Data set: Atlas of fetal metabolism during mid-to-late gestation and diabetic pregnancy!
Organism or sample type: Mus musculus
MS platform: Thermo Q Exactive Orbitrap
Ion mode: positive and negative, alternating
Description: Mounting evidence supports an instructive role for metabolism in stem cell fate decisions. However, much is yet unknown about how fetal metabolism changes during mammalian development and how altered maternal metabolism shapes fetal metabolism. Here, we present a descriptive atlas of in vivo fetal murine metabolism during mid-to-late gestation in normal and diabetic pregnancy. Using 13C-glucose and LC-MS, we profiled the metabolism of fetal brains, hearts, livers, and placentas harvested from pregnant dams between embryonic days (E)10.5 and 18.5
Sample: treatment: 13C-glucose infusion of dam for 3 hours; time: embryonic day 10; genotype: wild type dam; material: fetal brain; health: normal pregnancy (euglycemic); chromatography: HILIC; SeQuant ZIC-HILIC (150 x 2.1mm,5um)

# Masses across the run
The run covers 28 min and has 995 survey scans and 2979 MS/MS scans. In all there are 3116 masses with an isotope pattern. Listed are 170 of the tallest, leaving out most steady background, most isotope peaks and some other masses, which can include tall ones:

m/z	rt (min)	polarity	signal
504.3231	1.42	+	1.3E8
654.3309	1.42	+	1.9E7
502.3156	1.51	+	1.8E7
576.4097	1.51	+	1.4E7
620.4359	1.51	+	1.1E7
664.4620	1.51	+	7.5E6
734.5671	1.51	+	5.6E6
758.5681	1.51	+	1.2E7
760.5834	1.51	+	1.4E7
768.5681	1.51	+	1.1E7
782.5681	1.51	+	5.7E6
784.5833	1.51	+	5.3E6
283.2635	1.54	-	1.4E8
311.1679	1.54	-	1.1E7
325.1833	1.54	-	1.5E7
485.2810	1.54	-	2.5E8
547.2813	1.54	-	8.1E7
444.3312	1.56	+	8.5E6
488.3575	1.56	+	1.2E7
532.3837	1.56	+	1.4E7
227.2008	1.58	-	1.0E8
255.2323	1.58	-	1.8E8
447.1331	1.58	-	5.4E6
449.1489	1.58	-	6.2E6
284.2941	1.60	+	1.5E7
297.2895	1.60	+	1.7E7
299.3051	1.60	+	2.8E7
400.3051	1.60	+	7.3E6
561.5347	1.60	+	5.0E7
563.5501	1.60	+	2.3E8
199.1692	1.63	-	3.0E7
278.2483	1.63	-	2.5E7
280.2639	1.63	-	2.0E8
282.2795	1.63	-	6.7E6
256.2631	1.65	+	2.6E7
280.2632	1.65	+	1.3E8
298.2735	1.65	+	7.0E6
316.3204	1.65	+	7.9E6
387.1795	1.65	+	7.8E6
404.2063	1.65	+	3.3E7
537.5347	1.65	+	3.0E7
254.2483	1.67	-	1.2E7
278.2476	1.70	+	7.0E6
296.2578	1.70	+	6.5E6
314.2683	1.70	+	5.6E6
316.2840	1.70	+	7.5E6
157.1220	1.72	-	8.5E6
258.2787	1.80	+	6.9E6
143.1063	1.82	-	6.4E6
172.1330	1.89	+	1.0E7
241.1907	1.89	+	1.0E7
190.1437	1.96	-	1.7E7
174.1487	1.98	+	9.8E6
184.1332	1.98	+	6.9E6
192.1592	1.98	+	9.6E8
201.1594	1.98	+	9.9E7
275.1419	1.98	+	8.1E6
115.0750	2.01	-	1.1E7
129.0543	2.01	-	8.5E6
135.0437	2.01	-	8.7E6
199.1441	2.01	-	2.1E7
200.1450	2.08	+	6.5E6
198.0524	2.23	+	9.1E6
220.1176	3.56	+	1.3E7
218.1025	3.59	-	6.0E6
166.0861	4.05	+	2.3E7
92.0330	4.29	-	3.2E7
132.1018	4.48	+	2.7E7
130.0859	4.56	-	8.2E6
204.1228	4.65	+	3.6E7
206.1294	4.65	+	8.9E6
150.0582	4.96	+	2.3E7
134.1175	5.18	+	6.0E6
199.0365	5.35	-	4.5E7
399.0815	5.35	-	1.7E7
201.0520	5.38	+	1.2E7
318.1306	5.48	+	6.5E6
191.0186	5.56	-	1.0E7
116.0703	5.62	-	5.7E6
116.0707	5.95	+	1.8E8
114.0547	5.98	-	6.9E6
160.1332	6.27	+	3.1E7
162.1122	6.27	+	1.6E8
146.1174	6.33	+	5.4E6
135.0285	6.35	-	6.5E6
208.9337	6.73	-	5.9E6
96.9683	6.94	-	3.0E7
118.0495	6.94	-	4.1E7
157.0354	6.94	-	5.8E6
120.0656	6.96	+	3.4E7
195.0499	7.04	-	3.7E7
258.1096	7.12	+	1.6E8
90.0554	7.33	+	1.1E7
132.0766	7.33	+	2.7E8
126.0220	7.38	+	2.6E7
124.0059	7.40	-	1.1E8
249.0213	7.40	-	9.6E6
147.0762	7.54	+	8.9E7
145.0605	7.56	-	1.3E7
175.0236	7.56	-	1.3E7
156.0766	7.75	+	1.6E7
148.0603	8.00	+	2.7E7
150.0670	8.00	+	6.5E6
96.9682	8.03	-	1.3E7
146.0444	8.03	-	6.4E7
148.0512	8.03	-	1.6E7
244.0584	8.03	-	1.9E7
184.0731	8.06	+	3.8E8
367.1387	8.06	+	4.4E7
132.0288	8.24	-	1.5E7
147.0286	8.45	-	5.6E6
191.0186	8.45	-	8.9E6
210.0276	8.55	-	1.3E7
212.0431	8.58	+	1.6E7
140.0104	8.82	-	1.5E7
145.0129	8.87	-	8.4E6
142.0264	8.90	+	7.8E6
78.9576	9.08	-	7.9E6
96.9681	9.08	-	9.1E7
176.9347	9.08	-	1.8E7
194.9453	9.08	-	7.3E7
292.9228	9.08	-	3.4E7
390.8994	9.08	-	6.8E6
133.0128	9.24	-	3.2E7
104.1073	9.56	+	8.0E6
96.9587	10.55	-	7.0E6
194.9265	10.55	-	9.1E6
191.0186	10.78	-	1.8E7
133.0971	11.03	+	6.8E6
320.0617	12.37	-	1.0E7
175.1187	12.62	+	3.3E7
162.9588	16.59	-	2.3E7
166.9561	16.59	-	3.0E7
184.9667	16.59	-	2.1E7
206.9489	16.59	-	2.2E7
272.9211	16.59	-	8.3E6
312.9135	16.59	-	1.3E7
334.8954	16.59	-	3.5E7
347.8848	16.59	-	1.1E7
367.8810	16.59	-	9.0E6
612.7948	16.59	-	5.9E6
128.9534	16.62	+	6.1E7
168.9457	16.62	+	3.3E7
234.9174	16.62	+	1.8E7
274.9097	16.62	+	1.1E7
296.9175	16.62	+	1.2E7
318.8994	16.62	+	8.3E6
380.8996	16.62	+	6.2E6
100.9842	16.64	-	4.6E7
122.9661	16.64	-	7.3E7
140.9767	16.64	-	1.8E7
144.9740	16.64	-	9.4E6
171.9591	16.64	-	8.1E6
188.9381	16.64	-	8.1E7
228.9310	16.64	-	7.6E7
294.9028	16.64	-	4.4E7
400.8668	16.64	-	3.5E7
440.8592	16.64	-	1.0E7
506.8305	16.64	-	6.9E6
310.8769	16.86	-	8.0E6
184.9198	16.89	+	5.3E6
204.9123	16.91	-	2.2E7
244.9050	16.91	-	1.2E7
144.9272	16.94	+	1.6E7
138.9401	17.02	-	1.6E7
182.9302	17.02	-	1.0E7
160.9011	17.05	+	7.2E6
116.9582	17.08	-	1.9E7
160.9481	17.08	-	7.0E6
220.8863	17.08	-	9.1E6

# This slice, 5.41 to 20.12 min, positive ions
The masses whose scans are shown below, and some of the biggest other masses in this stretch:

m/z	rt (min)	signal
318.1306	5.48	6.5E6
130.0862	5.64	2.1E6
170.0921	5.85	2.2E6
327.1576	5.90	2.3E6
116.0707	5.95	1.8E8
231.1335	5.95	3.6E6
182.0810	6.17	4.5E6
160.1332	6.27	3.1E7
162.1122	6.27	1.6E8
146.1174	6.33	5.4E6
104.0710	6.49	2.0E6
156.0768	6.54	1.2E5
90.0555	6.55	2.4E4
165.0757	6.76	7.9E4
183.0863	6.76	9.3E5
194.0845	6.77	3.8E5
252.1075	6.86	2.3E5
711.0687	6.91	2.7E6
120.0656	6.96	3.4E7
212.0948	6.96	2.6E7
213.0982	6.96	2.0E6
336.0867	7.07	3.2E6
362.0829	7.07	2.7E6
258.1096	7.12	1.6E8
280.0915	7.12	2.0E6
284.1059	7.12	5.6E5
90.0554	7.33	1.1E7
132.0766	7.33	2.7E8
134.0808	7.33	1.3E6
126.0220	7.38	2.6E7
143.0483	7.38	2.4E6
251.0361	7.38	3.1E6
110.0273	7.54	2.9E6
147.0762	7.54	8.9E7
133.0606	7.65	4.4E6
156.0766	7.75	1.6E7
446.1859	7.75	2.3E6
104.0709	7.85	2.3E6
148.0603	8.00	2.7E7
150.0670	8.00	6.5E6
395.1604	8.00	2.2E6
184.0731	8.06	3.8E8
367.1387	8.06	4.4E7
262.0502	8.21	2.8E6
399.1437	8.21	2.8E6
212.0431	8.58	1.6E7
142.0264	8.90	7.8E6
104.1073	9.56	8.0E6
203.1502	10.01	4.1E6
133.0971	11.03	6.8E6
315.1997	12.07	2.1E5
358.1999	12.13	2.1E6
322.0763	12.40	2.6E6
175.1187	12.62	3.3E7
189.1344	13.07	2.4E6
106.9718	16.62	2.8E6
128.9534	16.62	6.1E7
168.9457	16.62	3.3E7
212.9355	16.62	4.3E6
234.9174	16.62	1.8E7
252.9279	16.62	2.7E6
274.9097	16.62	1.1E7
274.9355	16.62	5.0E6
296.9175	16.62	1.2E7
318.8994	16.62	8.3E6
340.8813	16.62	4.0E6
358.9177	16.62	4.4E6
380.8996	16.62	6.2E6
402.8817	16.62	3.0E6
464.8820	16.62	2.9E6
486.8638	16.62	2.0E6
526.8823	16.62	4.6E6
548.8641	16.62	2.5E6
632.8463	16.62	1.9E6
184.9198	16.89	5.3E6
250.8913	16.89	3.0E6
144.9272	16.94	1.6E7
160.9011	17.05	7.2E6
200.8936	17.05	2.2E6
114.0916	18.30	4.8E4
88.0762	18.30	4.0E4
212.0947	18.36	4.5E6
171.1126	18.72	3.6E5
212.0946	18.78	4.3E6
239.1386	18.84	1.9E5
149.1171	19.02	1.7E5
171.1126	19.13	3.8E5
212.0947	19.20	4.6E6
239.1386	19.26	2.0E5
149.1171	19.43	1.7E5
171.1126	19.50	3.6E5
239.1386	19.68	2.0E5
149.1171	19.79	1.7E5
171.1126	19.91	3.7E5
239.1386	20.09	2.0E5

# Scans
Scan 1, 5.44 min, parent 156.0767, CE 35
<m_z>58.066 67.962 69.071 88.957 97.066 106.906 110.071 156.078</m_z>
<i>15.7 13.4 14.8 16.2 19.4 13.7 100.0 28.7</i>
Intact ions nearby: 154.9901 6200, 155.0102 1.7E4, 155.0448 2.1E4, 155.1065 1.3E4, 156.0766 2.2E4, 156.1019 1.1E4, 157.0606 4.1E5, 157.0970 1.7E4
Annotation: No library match. No formula scored well. Mass differences fit CH2O2 to 110.071.

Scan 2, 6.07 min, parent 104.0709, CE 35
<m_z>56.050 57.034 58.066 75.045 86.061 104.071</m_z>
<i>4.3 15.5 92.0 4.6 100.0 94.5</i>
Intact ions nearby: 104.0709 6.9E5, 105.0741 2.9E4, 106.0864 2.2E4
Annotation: Tentatively 3-aminoisobutanoic acid, CC(CN)C(=O)O (C4H9NO2, [M+H]+). (p = 0.70).
Ranked candidates for C4H9NO2 [M+H]+:
  3-aminoisobutanoic acid, CC(CN)C(=O)O: 70%
  something else: 30%
Peaks:
  56.050 = C3H6N+
  57.034 = C3H5O+
  58.066 = C3H8N+
  75.045 = C3H7O2+
  86.061 = C4H8NO+
  104.071 = C4H10NO2+ precursor

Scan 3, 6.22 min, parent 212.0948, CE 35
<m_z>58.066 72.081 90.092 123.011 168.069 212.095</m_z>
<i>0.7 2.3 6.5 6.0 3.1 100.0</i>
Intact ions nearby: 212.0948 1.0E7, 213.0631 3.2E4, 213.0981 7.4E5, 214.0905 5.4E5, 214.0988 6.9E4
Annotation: Ion formula C7H18NO4S+; adduct and structure open. (p = 1.00). Likely class: Organic sulfonic acids and derivatives.
Peaks:
  58.066 = C3H8N+
  72.081 = C4H10N+
  90.092 = C4H12NO+
  123.011 = C3H7O3S+
  168.069 = C5H14NO3S+
  212.095 = C7H18NO4S+ precursor

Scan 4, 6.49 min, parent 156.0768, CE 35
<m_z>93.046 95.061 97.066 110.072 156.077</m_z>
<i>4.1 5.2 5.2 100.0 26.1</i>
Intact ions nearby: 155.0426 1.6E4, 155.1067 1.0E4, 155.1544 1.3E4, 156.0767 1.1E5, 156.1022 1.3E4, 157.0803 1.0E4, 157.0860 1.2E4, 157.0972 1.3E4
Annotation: Likely histidine, NC(Cc1c[nH]cn1)C(=O)O (C6H9N3O2, [M+H]+). (p = 0.89). Likely class: Carboxylic acids and derivatives.
Ranked candidates for C6H9N3O2 [M+H]+:
  histidine, NC(Cc1c[nH]cn1)C(=O)O: 89%
  something else: 11%
Peaks:
  93.046 = C5H5N2+
  95.061 = C5H7N2+
  110.072 = C5H8N3+ histidine immonium
  156.077 = C6H10N3O2+ precursor

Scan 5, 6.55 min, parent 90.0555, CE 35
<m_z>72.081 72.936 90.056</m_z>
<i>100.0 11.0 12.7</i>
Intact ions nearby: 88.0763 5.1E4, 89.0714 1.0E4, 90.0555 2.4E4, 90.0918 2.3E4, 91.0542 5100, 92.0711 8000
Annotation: Ion formula C3H8NO2+; adduct and structure open. This scan alone may not settle the call. Some main peaks are unassigned, so the spectrum may be mixed.

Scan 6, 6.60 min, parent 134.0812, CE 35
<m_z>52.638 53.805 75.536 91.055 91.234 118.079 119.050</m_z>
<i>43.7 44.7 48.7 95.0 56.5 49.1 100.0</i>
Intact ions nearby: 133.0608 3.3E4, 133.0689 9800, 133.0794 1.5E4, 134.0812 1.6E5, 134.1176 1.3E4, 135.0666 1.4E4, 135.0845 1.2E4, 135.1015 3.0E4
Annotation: Ion formula C5H12NO3+; adduct and structure open. Some main peaks are unassigned, so the spectrum may be mixed.

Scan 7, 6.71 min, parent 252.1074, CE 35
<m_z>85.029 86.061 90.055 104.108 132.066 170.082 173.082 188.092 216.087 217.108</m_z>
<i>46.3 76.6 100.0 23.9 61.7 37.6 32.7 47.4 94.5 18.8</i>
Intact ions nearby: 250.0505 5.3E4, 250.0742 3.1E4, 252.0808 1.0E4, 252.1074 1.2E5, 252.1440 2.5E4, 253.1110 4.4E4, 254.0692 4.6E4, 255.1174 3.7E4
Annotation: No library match. No formula scored well. Mass differences fit 2 H2O to 216.087, CH2O2 + H2O to 188.092, C6H10O5 to 90.055. Low-mass fragments fit 132.066 C5H10NO3+, 104.108 C5H14NO+, 90.055 C3H8NO2+, 86.061 C4H8NO+, 85.029 C4H5O2+. Possible markers: 104.108 (choline).

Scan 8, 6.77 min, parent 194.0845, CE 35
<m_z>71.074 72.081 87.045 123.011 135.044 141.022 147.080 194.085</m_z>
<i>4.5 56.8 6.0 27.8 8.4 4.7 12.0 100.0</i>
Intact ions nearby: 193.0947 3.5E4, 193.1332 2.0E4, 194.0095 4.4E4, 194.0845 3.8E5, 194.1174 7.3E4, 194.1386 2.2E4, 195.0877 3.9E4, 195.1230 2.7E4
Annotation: Best ion formula, uncertain: C7H16NO3S+. (p = 0.77).
Peaks:
  72.081 = C4H10N+
  87.045 = C4H7O2+
  123.011 = C3H7O3S+
  194.085 = C7H16NO3S+ precursor

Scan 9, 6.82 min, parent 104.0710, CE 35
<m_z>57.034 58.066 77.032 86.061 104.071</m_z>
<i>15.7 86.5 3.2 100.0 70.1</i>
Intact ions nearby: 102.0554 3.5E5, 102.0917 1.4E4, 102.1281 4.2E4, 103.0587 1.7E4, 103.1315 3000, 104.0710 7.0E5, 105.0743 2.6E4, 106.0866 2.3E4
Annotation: Tentatively 3-aminoisobutanoic acid, CC(CN)C(=O)O (C4H9NO2, [M+H]+). (p = 0.70).
Ranked candidates for C4H9NO2 [M+H]+:
  3-aminoisobutanoic acid, CC(CN)C(=O)O: 70%
  something else: 30%
Peaks:
  57.034 = C3H5O+
  58.066 = C3H8N+
  86.061 = C4H8NO+
  104.071 = C4H10NO2+ precursor

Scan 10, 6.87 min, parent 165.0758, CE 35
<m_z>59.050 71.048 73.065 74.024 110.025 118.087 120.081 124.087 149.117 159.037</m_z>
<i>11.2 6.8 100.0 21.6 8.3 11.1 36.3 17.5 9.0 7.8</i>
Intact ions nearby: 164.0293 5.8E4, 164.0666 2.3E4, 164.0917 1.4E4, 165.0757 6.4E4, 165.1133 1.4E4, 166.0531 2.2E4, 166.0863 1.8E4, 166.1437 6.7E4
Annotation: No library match. No formula scored well. Low-mass fragments fit 73.065 C4H9O+, 59.050 C3H7O+.

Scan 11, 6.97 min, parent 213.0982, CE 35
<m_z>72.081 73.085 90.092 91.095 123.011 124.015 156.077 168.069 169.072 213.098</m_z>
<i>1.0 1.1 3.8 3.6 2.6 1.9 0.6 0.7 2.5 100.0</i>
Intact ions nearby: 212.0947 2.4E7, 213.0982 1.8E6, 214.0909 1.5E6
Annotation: Ion formula C7H18NO4S+; adduct and structure open. What was isolated is the M+1 isotope of that ion.

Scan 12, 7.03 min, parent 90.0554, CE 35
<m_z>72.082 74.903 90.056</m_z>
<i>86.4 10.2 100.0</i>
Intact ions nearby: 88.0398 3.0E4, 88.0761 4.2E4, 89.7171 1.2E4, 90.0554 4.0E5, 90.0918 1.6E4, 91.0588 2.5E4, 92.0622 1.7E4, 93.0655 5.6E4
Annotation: Ion formula C3H8NO2+; adduct and structure open. This scan alone may not settle the call.

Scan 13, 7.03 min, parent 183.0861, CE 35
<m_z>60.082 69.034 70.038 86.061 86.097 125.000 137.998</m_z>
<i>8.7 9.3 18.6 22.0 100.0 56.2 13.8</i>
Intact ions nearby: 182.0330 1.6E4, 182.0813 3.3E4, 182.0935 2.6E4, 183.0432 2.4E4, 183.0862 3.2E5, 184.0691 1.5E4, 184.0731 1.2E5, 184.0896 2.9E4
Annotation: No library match. No formula scored well. Low-mass fragments fit 86.061 C4H8NO+, 69.034 C4H5O+, 60.082 C3H10N+.

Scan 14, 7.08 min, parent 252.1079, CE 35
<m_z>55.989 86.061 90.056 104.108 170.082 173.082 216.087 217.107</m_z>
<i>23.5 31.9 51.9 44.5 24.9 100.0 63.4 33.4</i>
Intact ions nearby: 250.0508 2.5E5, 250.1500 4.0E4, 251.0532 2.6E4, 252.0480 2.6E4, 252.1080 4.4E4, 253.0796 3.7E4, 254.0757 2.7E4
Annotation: [M+H]+ of C9H17NO7; a weak lead is CC(NC(C=O)C(O)C(O)C(O)CO)C(=O)O or something close to it. (p = 0.54).
Ranked candidates for C9H17NO7 [M+H]+:
  CC(NC(C=O)C(O)C(O)C(O)CO)C(=O)O: 50%
  N-(1-deoxy-fructopyranos-1-yl)-alanine betaine, CC(NCC1(O)OCC(O)C(O)C1O)C(=O)O: 12%
  N-(1-Deoxy-1-fructosyl)alanine, CC(NCC1(O)OC(CO)C(O)C1O)C(=O)O: 5%
  CC(NC1OC(CO)C(O)C(O)C1O)C(=O)O: 3%
  something else: 30%
Peaks:
  86.061 = C4H8NO+
  90.056 = C3H8NO2+
  104.108 = C5H14NO+
  170.082 = C8H12NO3+
  173.082 = C8H13O4+
  216.087 = C9H14NO5+

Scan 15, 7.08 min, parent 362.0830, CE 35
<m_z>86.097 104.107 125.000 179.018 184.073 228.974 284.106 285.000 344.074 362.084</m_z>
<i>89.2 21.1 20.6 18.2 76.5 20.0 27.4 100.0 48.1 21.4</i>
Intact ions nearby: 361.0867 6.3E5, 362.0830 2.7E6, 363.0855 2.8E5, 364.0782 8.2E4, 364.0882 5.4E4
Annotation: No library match. No formula scored well. Mass differences fit H2O to 344.074. Low-mass fragments fit 104.107 C5H14NO+, 86.097 C5H12N+. Possible markers: 104.107 (choline).

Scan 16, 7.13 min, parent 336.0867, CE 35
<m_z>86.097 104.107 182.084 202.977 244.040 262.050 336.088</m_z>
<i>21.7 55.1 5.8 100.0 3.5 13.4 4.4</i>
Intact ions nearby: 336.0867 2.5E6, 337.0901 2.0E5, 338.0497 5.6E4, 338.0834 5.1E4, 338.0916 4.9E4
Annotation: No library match. Formula candidates: C14H19NNaO5S+ 0.13. Low-mass fragments fit 104.107 C5H14NO+, 86.097 C5H12N+. Possible markers: 104.107 (choline).

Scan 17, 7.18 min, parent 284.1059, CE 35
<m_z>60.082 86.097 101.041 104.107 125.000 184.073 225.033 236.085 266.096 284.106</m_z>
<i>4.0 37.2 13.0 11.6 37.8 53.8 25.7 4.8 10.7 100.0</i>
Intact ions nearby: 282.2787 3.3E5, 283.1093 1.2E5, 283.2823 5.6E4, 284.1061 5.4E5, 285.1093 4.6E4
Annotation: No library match. Formula candidates: C13H19NO4P+ 0.46. Mass differences fit H2O to 266.096, C3H9N to 225.033. Low-mass fragments fit 104.107 C5H14NO+, 86.097 C5H12N+, 60.082 C3H10N+. Possible markers: 104.107 (choline).

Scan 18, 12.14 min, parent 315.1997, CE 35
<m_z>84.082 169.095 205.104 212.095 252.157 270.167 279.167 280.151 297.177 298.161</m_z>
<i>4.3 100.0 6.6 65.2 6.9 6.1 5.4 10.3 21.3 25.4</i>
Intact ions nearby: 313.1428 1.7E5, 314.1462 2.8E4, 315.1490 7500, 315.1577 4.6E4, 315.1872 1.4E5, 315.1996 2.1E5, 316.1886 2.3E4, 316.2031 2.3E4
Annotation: Ion formula C12H28N4NaO4+; adduct and structure open.

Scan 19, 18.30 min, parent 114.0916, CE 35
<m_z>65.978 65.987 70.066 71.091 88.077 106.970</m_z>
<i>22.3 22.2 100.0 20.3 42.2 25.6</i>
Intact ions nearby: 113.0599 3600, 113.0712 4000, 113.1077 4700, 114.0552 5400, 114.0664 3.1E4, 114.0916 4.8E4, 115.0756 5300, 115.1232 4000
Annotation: Ion C6H12NO+, likely [M+H]+ of C6H11NO; structure open. (p = 0.70).
Peaks:
  70.066 = C4H8N+
  88.077 = C4H10NO+

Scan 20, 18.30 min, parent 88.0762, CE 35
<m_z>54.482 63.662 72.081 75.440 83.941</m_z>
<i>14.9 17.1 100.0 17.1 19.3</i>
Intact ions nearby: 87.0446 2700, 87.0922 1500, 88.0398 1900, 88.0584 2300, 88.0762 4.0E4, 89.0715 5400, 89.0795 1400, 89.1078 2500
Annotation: Best ion formula, uncertain: C4H10NO+.

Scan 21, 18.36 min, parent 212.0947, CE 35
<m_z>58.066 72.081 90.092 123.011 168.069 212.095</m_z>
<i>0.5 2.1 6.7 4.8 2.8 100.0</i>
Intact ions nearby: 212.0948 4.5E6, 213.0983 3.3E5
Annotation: Ion formula C7H18NO4S+; adduct and structure open. (p = 1.00). Likely class: Organic sulfonic acids and derivatives.
Peaks:
  58.066 = C3H8N+
  72.081 = C4H10N+
  90.092 = C4H12NO+
  123.011 = C3H7O3S+
  168.069 = C5H14NO3S+
  212.095 = C7H18NO4S+ precursor

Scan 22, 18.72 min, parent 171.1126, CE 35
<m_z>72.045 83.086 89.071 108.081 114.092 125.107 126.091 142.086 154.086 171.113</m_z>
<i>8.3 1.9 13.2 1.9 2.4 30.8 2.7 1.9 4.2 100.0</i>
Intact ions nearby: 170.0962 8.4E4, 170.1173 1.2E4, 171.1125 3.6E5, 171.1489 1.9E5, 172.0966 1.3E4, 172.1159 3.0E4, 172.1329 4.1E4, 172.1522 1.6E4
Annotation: Ion formula C8H15N2O2+; adduct and structure open. (p = 0.99).
Ranked candidates for C8H14N2O2 [M+H]+:
  1,5-diazecane-2,6-dione, O=C1CCCCNC(=O)CCN1: 10%
  something else: 90%
Peaks:
  72.045 = C3H6NO+
  83.086 = C6H11+
  89.071 = C3H9N2O+
  108.081 = C7H10N+
  114.092 = C6H12NO+
  125.107 = C7H13N2+
  126.091 = C7H12NO+
  142.086 = C7H12NO2+
  154.086 = C8H12NO2+
  171.113 = C8H15N2O2+ precursor

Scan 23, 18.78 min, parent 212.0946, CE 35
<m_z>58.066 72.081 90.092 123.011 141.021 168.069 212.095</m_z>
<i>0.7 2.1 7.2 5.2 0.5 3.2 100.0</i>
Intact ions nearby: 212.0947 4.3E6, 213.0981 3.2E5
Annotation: Ion formula C7H18NO4S+; adduct and structure open. (p = 1.00). Likely class: Organic sulfonic acids and derivatives.
Peaks:
  58.066 = C3H8N+
  72.081 = C4H10N+
  90.092 = C4H12NO+
  123.011 = C3H7O3S+
  141.021 = C3H9O4S+
  168.069 = C5H14NO3S+
  212.095 = C7H18NO4S+ precursor

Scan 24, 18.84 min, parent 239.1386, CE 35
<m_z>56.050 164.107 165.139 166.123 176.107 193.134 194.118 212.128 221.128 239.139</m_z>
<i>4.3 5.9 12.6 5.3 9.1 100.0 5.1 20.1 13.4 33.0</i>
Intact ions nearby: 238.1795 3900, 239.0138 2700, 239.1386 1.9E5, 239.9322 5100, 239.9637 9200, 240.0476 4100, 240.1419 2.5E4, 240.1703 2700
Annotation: Ion formula C12H19N2O3+; adduct and structure open. (p = 0.98).
Ranked candidates for C12H18N2O3 [M+H]+:
  O=C(O)C1C2CNCC(C2)C2CCCC(=O)N21: 4%
  2-amino-6-(2-formyl-5-methylpyrrol-1-yl)hexanoic acid, Cc1ccc(C=O)n1CCCCC(N)C(=O)O (in silico): 4%
  O=C(O)C1CC2(CN1)CC1(CCCC1)NC2=O: 3%
  something else: 89%
Peaks:
  56.050 = C3H6N+
  164.107 = C10H14NO+
  165.139 = C10H17N2+
  166.123 = C10H16NO+
  176.107 = C11H14NO+
  193.134 = C11H17N2O+
  194.118 = C11H16NO2+
  212.128 = C11H18NO3+
  221.128 = C12H17N2O2+
  239.139 = C12H19N2O3+ precursor

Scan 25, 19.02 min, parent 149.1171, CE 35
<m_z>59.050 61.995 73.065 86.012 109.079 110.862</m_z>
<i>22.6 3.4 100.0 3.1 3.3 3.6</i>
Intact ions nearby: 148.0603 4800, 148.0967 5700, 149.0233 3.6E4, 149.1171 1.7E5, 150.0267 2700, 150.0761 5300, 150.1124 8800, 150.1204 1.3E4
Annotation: Ion formula C7H17O3+; adduct and structure open. (p = 0.98). Likely class: Organooxygen compounds.
Peaks:
  59.050 = C3H7O+
  73.065 = C4H9O+

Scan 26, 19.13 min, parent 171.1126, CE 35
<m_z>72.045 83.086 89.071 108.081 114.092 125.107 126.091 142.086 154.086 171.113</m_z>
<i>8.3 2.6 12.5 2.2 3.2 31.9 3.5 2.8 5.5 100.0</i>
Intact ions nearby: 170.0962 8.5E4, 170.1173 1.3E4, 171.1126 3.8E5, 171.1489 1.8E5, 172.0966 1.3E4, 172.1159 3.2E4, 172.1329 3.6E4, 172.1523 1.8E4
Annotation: Ion formula C8H15N2O2+; adduct and structure open. (p = 0.99).
Ranked candidates for C8H14N2O2 [M+H]+:
  1,5-diazecane-2,6-dione, O=C1CCCCNC(=O)CCN1: 10%
  something else: 90%
Peaks:
  72.045 = C3H6NO+
  83.086 = C6H11+
  89.071 = C3H9N2O+
  108.081 = C7H10N+
  114.092 = C6H12NO+
  125.107 = C7H13N2+
  126.091 = C7H12NO+
  142.086 = C7H12NO2+
  154.086 = C8H12NO2+
  171.113 = C8H15N2O2+ precursor

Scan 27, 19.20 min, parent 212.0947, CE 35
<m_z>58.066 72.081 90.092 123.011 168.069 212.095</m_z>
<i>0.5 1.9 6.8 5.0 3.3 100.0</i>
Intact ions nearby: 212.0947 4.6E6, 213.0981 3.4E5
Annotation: Ion formula C7H18NO4S+; adduct and structure open. (p = 1.00).
Peaks:
  58.066 = C3H8N+
  72.081 = C4H10N+
  90.092 = C4H12NO+
  123.011 = C3H7O3S+
  168.069 = C5H14NO3S+
  212.095 = C7H18NO4S+ precursor

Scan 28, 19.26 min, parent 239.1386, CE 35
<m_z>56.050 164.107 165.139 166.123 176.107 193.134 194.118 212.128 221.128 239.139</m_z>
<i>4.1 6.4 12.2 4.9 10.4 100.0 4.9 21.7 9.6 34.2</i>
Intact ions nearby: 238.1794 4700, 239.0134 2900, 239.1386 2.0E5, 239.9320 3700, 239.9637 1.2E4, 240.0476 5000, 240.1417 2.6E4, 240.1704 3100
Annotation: Ion formula C12H19N2O3+; adduct and structure open. (p = 0.98). Likely class: Carboxylic acids and derivatives.
Ranked candidates for C12H18N2O3 [M+H]+:
  O=C(O)C1C2CNCC(C2)C2CCCC(=O)N21: 4%
  2-amino-6-(2-formyl-5-methylpyrrol-1-yl)hexanoic acid, Cc1ccc(C=O)n1CCCCC(N)C(=O)O (in silico): 4%
  O=C(O)C1CC2(CN1)CC1(CCCC1)NC2=O: 3%
  something else: 89%
Peaks:
  56.050 = C3H6N+
  164.107 = C10H14NO+
  165.139 = C10H17N2+
  166.123 = C10H16NO+
  176.107 = C11H14NO+
  193.134 = C11H17N2O+
  194.118 = C11H16NO2+
  212.128 = C11H18NO3+
  221.128 = C12H17N2O2+
  239.139 = C12H19N2O3+ precursor

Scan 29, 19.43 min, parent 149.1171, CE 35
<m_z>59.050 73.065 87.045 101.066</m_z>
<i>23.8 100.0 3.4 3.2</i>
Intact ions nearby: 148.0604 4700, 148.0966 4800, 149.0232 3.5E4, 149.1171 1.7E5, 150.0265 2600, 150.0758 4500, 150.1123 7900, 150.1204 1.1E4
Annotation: Ion C7H17O3+, likely [M+H]+ of C7H16O3; structure open. (p = 0.98). Likely class: Organooxygen compounds.
Peaks:
  59.050 = C3H7O+
  73.065 = C4H9O+

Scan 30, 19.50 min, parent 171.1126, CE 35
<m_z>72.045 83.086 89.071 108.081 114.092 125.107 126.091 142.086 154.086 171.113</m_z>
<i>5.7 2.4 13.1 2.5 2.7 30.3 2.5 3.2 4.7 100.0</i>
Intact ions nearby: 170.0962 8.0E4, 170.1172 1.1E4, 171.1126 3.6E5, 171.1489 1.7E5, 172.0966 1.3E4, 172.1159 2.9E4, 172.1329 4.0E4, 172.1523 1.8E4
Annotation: Ion formula C8H15N2O2+; adduct and structure open. (p = 0.99).
Ranked candidates for C8H14N2O2 [M+H]+:
  1,5-diazecane-2,6-dione, O=C1CCCCNC(=O)CCN1: 10%
  something else: 90%
Peaks:
  72.045 = C3H6NO+
  83.086 = C6H11+
  89.071 = C3H9N2O+
  108.081 = C7H10N+
  114.092 = C6H12NO+
  125.107 = C7H13N2+
  126.091 = C7H12NO+
  142.086 = C7H12NO2+
  154.086 = C8H12NO2+
  171.113 = C8H15N2O2+ precursor

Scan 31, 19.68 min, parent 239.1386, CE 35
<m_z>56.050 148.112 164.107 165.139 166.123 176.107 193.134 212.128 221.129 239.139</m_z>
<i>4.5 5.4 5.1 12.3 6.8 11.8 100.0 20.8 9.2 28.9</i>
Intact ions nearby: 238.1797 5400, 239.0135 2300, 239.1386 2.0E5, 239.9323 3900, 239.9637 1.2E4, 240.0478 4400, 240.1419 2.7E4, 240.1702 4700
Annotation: Ion formula C12H19N2O3+; adduct and structure open. (p = 0.98).
Ranked candidates for C12H18N2O3 [M+H]+:
  O=C(O)C1C2CNCC(C2)C2CCCC(=O)N21: 4%
  2-amino-6-(2-formyl-5-methylpyrrol-1-yl)hexanoic acid, Cc1ccc(C=O)n1CCCCC(N)C(=O)O (in silico): 4%
  O=C(O)C1CC2(CN1)CC1(CCCC1)NC2=O: 3%
  something else: 89%
Peaks:
  56.050 = C3H6N+
  148.112 = C10H14N+
  164.107 = C10H14NO+
  165.139 = C10H17N2+
  166.123 = C10H16NO+
  176.107 = C11H14NO+
  193.134 = C11H17N2O+
  212.128 = C11H18NO3+
  221.129 = C12H17N2O2+
  239.139 = C12H19N2O3+ precursor

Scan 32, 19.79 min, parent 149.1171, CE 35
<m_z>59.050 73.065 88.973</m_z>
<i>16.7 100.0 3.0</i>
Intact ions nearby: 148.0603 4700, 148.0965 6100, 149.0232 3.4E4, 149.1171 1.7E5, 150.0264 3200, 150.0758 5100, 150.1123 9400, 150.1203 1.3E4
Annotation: Ion formula C7H17O3+; adduct and structure open. (p = 0.98).
Ranked candidates for C7H16O3 [M+H]+:
  1-(1-methoxypropan-2-yloxy)propan-2-ol, COCC(C)OCC(C)O: 18%
  something else: 82%
Peaks:
  59.050 = C3H7O+
  73.065 = C4H9O+

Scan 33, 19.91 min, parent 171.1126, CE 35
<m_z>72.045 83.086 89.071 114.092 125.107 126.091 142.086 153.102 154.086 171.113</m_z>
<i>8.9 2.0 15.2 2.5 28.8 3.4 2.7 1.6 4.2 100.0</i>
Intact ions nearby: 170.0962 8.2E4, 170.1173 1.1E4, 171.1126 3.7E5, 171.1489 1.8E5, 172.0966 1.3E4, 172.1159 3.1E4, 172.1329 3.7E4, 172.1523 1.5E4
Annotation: Ion formula C8H15N2O2+; adduct and structure open. (p = 0.99).
Ranked candidates for C8H14N2O2 [M+H]+:
  1,5-diazecane-2,6-dione, O=C1CCCCNC(=O)CCN1: 10%
  something else: 90%
Peaks:
  72.045 = C3H6NO+
  83.086 = C6H11+
  89.071 = C3H9N2O+
  114.092 = C6H12NO+
  125.107 = C7H13N2+
  126.091 = C7H12NO+
  142.086 = C7H12NO2+
  153.102 = C8H13N2O+
  154.086 = C8H12NO2+
  171.113 = C8H15N2O2+ precursor

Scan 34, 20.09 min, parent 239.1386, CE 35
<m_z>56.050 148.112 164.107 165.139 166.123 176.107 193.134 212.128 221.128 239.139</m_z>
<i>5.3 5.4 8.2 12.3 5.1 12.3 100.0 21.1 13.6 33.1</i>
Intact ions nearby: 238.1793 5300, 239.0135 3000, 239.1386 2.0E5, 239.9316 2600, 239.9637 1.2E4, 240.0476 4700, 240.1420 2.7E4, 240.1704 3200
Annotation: Ion formula C12H19N2O3+; adduct and structure open. (p = 0.98). Likely class: Carboxylic acids and derivatives.
Ranked candidates for C12H18N2O3 [M+H]+:
  O=C(O)C1C2CNCC(C2)C2CCCC(=O)N21: 4%
  2-amino-6-(2-formyl-5-methylpyrrol-1-yl)hexanoic acid, Cc1ccc(C=O)n1CCCCC(N)C(=O)O (in silico): 4%
  O=C(O)C1CC2(CN1)CC1(CCCC1)NC2=O: 3%
  something else: 89%
Peaks:
  56.050 = C3H6N+
  148.112 = C10H14N+
  164.107 = C10H14NO+
  165.139 = C10H17N2+
  166.123 = C10H16NO+
  176.107 = C11H14NO+
  193.134 = C11H17N2O+
  212.128 = C11H18NO3+
  221.128 = C12H17N2O2+
  239.139 = C12H19N2O3+ precursor

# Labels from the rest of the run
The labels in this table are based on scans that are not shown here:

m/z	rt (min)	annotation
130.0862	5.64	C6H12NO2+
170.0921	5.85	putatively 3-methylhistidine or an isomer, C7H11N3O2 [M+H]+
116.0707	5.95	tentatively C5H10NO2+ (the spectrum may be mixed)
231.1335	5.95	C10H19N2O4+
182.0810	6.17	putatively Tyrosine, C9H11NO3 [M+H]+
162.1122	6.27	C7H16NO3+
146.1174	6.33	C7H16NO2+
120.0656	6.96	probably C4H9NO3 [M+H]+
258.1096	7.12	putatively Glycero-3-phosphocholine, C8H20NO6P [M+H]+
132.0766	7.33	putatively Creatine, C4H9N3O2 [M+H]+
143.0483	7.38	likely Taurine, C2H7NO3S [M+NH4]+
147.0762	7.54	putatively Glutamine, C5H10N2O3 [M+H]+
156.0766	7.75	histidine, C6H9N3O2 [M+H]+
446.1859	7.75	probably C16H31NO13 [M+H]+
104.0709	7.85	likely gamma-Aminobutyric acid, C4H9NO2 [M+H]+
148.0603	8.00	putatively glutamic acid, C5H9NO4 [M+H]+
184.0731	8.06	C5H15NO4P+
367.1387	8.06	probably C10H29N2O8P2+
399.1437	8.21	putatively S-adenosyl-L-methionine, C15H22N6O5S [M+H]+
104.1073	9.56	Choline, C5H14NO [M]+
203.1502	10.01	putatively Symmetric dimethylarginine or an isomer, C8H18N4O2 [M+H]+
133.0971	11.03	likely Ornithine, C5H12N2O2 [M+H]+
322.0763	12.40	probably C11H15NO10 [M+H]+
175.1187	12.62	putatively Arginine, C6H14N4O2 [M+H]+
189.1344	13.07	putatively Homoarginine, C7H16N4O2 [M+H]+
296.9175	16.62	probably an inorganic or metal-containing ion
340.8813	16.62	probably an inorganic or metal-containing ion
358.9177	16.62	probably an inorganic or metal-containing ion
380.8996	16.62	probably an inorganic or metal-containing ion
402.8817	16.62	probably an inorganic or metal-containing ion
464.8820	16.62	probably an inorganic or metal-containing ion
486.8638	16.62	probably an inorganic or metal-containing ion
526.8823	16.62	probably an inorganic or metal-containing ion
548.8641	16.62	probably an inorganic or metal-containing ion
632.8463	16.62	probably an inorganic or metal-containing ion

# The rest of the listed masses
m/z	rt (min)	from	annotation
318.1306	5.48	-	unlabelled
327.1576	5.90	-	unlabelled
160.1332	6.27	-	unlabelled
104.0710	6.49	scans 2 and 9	tentatively 3-aminoisobutanoic acid, C4H9NO2 [M+H]+
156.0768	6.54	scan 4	likely histidine, C6H9N3O2 [M+H]+
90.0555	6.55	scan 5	probably C3H8NO2+ (the spectrum may be mixed)
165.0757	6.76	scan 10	unlabelled
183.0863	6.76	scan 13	unlabelled
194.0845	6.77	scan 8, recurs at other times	tentatively C7H16NO3S+ (perhaps background, or a peak's tail)
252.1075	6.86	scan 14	tentatively CC(NC(C=O)C(O)C(O)C(O)CO)C(=O)O or an isomer, C9H17NO7 [M+H]+
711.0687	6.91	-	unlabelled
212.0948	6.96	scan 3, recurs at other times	C7H18NO4S+ (perhaps background, or a peak's tail)
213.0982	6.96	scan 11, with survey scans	probably an isotope peak of 212.0948
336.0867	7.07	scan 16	unlabelled
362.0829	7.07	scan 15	unlabelled
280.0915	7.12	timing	probably [M+Na]+ of the molecule that gives 258.1096 (putatively Glycero-3-phosphocholine)
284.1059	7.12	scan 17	unlabelled
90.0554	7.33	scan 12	probably C3H8NO2+
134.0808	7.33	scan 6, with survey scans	probably an isotope peak of 132.0766, and not the ion that its scan alone suggests
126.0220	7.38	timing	probably [M+H]+ of the molecule that gives 143.0483 (likely Taurine)
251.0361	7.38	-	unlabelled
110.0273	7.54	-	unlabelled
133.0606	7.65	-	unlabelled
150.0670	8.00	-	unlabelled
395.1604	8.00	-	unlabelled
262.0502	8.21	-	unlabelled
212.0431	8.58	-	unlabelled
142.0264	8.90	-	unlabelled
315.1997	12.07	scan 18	probably C12H28N4NaO4+
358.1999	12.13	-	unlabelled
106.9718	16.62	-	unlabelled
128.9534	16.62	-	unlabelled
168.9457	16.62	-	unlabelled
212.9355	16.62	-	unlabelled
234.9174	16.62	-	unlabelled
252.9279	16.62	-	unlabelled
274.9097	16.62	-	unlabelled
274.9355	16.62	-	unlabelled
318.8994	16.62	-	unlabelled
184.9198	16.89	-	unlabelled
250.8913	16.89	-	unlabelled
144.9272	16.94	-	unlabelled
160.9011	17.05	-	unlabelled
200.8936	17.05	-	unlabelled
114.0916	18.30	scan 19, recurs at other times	probably C6H11NO [M+H]+ (perhaps background, or a peak's tail)
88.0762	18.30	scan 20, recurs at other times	tentatively C4H10NO+ (perhaps background, or a peak's tail)
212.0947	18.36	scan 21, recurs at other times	C7H18NO4S+ (perhaps background, or a peak's tail)
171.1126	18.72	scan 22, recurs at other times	C8H15N2O2+ (perhaps background, or a peak's tail)
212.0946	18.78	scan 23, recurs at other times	C7H18NO4S+ (perhaps background, or a peak's tail)
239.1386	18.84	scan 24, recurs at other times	C12H19N2O3+ (perhaps background, or a peak's tail)
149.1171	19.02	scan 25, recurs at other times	C7H17O3+ (perhaps background, or a peak's tail)
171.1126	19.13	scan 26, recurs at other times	C8H15N2O2+ (perhaps background, or a peak's tail)
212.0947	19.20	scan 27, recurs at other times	C7H18NO4S+ (perhaps background, or a peak's tail)
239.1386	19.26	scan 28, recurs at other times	C12H19N2O3+ (perhaps background, or a peak's tail)
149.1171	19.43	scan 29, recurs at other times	probably C7H16O3 [M+H]+ (perhaps background, or a peak's tail)
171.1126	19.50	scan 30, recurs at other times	C8H15N2O2+ (perhaps background, or a peak's tail)
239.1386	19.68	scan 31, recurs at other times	C12H19N2O3+ (perhaps background, or a peak's tail)
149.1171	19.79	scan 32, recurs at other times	C7H17O3+ (perhaps background, or a peak's tail)
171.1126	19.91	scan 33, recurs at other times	C8H15N2O2+ (perhaps background, or a peak's tail)
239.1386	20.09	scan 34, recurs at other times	C12H19N2O3+ (perhaps background, or a peak's tail)

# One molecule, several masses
- At 7.12 min, 2 masses probably come from one molecule, putatively Glycero-3-phosphocholine (C8H20NO6P): 258.1096 [M+H]+ and 280.0915 [M+Na]+.
- At 7.38 min, 2 masses probably come from one molecule, likely Taurine (C2H7NO3S): 143.0483 [M+NH4]+ and 126.0220 [M+H]+.